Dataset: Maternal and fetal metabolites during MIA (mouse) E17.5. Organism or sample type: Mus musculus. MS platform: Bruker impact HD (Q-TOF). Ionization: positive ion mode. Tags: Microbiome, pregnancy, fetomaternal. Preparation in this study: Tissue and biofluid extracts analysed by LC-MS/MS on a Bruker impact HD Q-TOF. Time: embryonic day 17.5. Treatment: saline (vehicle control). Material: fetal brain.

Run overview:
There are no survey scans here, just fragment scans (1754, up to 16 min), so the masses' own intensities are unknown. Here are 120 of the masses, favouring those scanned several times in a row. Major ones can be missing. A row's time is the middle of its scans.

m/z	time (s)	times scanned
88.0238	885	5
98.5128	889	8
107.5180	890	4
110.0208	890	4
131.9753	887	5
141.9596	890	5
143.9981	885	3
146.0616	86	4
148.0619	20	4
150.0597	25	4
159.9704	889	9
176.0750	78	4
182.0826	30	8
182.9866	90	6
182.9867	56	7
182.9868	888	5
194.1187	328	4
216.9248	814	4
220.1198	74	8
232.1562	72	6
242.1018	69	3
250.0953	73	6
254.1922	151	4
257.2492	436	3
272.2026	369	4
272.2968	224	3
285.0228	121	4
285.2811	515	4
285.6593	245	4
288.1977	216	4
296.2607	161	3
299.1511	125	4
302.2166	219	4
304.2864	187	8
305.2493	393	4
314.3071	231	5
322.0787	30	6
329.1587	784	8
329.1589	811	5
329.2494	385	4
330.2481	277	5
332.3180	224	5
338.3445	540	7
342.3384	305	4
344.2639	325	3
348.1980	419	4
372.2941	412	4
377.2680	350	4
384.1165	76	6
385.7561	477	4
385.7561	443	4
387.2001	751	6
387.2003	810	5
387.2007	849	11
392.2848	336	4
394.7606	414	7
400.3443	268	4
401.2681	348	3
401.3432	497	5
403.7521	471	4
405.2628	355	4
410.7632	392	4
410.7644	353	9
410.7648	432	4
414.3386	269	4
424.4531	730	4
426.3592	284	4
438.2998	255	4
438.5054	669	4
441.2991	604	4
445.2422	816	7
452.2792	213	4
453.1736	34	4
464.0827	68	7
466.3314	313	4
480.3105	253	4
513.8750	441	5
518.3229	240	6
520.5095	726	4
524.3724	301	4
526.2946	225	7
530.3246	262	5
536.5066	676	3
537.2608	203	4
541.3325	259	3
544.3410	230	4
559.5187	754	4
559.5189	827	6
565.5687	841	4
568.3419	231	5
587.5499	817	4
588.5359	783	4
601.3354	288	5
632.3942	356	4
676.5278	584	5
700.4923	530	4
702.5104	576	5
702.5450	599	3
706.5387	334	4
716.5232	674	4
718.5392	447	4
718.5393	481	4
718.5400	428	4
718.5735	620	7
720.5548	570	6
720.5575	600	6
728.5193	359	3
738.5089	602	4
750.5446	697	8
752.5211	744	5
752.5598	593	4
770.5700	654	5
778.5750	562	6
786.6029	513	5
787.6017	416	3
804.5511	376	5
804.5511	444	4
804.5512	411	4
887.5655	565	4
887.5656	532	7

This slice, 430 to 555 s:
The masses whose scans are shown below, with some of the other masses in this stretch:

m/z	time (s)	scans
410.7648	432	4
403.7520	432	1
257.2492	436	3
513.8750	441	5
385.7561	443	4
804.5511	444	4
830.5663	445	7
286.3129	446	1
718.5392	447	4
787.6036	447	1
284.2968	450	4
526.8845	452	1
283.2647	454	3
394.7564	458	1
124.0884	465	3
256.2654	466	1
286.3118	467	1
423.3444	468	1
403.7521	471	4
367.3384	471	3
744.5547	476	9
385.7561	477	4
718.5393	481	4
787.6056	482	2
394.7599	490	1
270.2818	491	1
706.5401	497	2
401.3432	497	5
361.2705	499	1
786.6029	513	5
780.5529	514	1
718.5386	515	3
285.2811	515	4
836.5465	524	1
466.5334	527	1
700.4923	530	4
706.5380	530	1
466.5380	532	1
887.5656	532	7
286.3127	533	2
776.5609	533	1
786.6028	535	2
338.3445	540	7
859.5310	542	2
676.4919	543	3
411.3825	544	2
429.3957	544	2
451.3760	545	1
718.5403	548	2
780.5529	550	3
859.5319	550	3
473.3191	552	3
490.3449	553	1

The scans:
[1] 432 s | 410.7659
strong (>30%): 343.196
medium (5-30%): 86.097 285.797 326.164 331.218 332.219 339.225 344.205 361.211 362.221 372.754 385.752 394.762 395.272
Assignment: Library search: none. No formula scored well. Low-mass fragments fit 86.097 C5H12N+.

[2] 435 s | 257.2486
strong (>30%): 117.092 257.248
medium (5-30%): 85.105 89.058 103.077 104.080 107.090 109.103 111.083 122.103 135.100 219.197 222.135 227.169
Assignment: C16H33O2+; most likely C16H32O2 as [M+H]+. No structure assigned.

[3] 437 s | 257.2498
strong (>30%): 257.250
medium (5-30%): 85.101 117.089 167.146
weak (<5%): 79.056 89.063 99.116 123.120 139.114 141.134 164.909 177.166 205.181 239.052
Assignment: Ion formula probably C16H33O2+. This scan alone may not settle the call.

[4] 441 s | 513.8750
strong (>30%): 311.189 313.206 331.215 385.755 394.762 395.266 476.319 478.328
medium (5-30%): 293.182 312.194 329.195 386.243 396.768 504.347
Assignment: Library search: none. No formula scored well.

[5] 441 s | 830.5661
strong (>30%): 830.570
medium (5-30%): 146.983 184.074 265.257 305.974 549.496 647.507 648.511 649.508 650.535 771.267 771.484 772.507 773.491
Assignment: Ion formula probably C46H82NNaO8P+. This scan alone may not settle the call. Estimated probability 0.72.
Peak assignments:
  146.983: C2H5NaO4P+
  265.257: C18H33O+
  830.570: C46H82NNaO8P+ (precursor)

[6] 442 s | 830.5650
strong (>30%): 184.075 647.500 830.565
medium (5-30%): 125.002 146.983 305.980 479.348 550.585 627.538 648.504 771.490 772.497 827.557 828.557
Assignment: Ion formula probably C46H82NNaO8P+. Estimated probability 0.58. Likely class: Glycerophospholipids.
Peak assignments:
  146.983: C2H5NaO4P+
  772.497: C42H72NNaO8P+ (C4H10 lost)
  830.565: C46H82NNaO8P+ (precursor)

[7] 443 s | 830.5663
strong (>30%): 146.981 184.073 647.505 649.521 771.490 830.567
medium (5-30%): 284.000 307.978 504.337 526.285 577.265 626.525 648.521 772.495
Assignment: C46H82NNaO8P+; most likely C46H82NO8P as [M+Na]+. No structure assigned. Estimated probability 0.74.
Peak assignments:
  626.525: C35H74NNaO4P+
  830.567: C46H82NNaO8P+ (precursor)

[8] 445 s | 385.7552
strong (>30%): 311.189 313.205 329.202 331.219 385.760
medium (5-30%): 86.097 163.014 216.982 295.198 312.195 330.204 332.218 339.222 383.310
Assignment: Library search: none. No formula scored well. Low-mass fragments fit 86.097 C5H12N+.

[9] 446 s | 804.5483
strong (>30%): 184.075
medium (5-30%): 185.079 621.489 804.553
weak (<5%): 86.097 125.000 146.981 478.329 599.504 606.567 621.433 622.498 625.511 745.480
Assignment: Probably PC 38:7, C46H78NO8P, as [M+H]+. This scan alone may not settle the call. Estimated probability 0.81.
Peak assignments:
  125.000: C2H6O4P+
  184.075: C5H15NO4P+
  804.553: C46H79NO8P+ (precursor)

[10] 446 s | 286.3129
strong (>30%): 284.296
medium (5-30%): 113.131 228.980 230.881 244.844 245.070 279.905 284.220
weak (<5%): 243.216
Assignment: Ion formula probably C18H40NO+. This scan alone may not settle the call.

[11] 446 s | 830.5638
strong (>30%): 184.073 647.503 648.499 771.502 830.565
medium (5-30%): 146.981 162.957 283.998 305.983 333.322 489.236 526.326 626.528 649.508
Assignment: The ion is C46H82NNaO8P+. This scan alone may not settle the call. Estimated probability 0.91.
Peak assignments:
  526.326: C26H50NNaO6P+
  771.502: C43H73NaO8P+ (C3H9N lost)
  830.565: C46H82NNaO8P+ (precursor)

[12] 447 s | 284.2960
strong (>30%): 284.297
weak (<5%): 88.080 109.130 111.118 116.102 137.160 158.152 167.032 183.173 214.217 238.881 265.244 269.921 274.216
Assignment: C18H38NO+; most likely C18H37NO as [M+H]+. No structure assigned.

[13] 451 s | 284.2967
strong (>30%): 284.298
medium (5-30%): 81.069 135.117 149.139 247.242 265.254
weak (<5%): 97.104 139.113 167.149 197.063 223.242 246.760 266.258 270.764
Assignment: Ion formula probably C18H38NO+.

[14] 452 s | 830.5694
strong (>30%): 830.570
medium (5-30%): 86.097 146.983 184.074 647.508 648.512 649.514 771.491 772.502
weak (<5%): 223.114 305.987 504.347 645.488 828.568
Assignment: Probably PC O-38:6;O, C46H82NO8P, as [M+Na]+. Estimated probability 0.74.
Peak assignments:
  86.097: C5H12N+
  146.983: C2H5NaO4P+
  223.114: C16H15O+
  830.570: C46H82NNaO8P+ (precursor)

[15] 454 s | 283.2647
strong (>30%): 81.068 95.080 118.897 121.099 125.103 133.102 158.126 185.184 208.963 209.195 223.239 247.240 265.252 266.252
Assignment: Ion formula probably C18H35O2+. Some main peaks are unassigned, so the spectrum may be mixed.

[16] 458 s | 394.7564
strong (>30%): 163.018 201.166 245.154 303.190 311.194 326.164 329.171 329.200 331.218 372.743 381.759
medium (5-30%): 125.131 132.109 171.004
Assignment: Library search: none. No formula scored well.

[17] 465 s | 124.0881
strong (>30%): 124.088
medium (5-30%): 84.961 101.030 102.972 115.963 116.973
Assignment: Ion formula probably C6H10N3+. This scan alone may not settle the call.

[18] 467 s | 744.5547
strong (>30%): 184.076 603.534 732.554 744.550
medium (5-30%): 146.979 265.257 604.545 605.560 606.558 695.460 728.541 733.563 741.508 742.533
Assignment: Ion formula probably C41H79NO8P+. Estimated probability 0.79.
Peak assignments:
  184.076: C12H10NO+
  604.545: C35H75NO4P+
  744.550: C41H79NO8P+ (precursor)

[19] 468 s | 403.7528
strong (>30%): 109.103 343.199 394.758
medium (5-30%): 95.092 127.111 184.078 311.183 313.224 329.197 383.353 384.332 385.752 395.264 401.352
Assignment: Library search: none. No formula scored well. Low-mass fragments fit 109.103 C8H13+.

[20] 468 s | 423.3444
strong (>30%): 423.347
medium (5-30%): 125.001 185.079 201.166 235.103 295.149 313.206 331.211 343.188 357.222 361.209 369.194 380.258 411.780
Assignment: Ion formula probably C24H48NaO4+. Another ion of the same compound would help confirm this.

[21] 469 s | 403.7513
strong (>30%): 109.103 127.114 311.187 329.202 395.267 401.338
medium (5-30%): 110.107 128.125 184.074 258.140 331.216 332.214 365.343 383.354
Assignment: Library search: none. No formula scored well. Low-mass fragments fit 127.114 C8H15O+, 109.103 C8H13+.

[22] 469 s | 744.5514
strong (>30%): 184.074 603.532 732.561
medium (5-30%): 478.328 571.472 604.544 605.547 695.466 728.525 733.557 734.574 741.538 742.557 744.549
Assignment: Ion formula probably C41H79NO8P+. Estimated probability 0.79. Likely class: Glycerophospholipids.
Peak assignments:
  184.074: C5H15NO4P+
  604.544: C35H75NO4P+
  728.525: C40H75NO8P+ (CH4 lost)

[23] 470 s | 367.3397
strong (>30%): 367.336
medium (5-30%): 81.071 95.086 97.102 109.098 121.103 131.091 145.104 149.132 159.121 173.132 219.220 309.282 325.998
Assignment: The ion is C27H43+. This scan alone may not settle the call.

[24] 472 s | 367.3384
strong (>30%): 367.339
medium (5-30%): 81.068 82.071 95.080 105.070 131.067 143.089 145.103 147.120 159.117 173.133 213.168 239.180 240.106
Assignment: The ion is C27H43+. This scan alone may not settle the call.

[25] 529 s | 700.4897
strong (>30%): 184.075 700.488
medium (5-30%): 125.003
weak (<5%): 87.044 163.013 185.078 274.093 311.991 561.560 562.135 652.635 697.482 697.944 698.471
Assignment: [M+H]+ of PC 30:3, C38H70NO8P (rule-based lipid annotation).
Peak assignments:
  184.075: C5H15NO4P+
  700.488: C38H71NO8P+ (precursor)

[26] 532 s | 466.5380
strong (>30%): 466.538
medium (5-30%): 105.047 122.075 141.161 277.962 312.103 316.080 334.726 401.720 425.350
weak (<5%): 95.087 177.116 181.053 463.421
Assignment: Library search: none. No formula scored well. Low-mass fragments fit 95.087 C7H11+.

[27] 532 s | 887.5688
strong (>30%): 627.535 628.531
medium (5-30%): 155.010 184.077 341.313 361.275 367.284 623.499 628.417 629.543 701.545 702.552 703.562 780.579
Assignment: C47H84O13P+; most likely C47H83O13P as [M+H]+. No structure assigned. Estimated probability 0.75.
Peak assignments:
  361.275: C23H37O3+
  367.284: C22H39O4+
  701.545: C43H73O7+
  703.562: C40H80O7P+

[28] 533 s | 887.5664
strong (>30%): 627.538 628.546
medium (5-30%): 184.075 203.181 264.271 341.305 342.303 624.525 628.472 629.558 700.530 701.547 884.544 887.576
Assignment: Probably PI 38:4, C47H83O13P, as [M+H]+. Estimated probability 0.75.
Peak assignments:
  203.181: C15H23+
  341.305: C21H41O3+
  627.538: C41H71O4+
  629.558: C41H73O4+
  701.547: C40H78O7P+
  887.576: C47H84O13P+ (precursor)

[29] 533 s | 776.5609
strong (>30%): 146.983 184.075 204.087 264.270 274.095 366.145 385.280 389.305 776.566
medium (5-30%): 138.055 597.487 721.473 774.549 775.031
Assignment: Ion formula probably C45H79NO7P+. Estimated probability 0.74.
Peak assignments:
  138.055: C7H8NO2+
  184.075: C5H15NO4P+
  264.270: C18H34N+
  389.305: C25H41O3+
  776.566: C45H79NO7P+ (precursor)

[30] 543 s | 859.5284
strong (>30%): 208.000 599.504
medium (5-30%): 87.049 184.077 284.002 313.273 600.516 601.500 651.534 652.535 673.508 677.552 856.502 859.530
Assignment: Ion formula probably C45H80O13P+. Estimated probability 0.56.
Peak assignments:
  313.273: C19H37O3+
  859.530: C45H80O13P+ (precursor)

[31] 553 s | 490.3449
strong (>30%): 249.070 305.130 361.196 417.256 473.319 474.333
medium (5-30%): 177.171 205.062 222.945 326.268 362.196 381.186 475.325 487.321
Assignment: Ion formula probably C31H44N3O2+. Estimated probability 0.85.
Peak assignments:
  305.130: C19H17N2O2+
  361.196: C23H25N2O2+
  417.256: C27H33N2O2+ (C4H11N lost)
  473.319: C31H41N2O2+ (NH3 lost)

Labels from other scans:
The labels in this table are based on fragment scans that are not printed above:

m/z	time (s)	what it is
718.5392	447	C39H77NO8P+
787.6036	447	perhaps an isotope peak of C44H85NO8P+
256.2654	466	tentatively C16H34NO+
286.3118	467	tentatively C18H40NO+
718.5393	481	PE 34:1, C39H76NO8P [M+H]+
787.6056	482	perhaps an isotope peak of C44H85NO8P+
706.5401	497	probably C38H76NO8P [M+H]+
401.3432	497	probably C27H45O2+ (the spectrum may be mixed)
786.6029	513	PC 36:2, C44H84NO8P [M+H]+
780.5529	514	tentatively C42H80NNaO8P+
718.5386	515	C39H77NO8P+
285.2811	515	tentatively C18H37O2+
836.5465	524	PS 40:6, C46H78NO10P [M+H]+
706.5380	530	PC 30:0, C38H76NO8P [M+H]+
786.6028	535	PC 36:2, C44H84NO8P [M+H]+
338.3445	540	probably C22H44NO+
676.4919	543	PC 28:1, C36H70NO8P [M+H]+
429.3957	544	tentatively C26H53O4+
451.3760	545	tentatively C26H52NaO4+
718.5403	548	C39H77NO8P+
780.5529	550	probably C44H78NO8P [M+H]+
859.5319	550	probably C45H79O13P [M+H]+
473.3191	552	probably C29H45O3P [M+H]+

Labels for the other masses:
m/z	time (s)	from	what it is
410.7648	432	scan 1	unassigned
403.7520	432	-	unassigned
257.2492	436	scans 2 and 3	probably C16H32O2 [M+H]+
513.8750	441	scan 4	unassigned
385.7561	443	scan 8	unassigned
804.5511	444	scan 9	likely PC 38:7, C46H78NO8P [M+H]+
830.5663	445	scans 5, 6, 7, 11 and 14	likely PC O-38:6;O, C46H82NO8P [M+Na]+
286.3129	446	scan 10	tentatively C18H40NO+
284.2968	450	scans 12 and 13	probably C18H37NO [M+H]+
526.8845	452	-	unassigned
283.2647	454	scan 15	tentatively C18H35O2+ (the spectrum may be mixed)
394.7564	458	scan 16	unassigned
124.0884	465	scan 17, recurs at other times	tentatively C6H10N3+ (perhaps background, or a peak's tail)
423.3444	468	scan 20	tentatively C24H48NaO4+
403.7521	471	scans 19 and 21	unassigned
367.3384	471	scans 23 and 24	probably C27H43+
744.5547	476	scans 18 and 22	tentatively C41H79NO8P+
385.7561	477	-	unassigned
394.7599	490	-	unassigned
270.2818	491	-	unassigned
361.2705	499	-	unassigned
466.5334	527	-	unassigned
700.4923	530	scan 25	PC 30:3, C38H70NO8P [M+H]+
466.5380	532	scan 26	unassigned
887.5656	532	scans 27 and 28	likely PI 38:4, C47H83O13P [M+H]+
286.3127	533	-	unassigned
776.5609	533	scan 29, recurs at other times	tentatively C45H79NO7P+ (perhaps background, or a peak's tail)
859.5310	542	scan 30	tentatively C45H80O13P+
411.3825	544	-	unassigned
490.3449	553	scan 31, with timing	tentatively C31H44N3O2+, though it may just be [M+NH4]+ of the molecule that gives 473.3191 (C29H45O3P)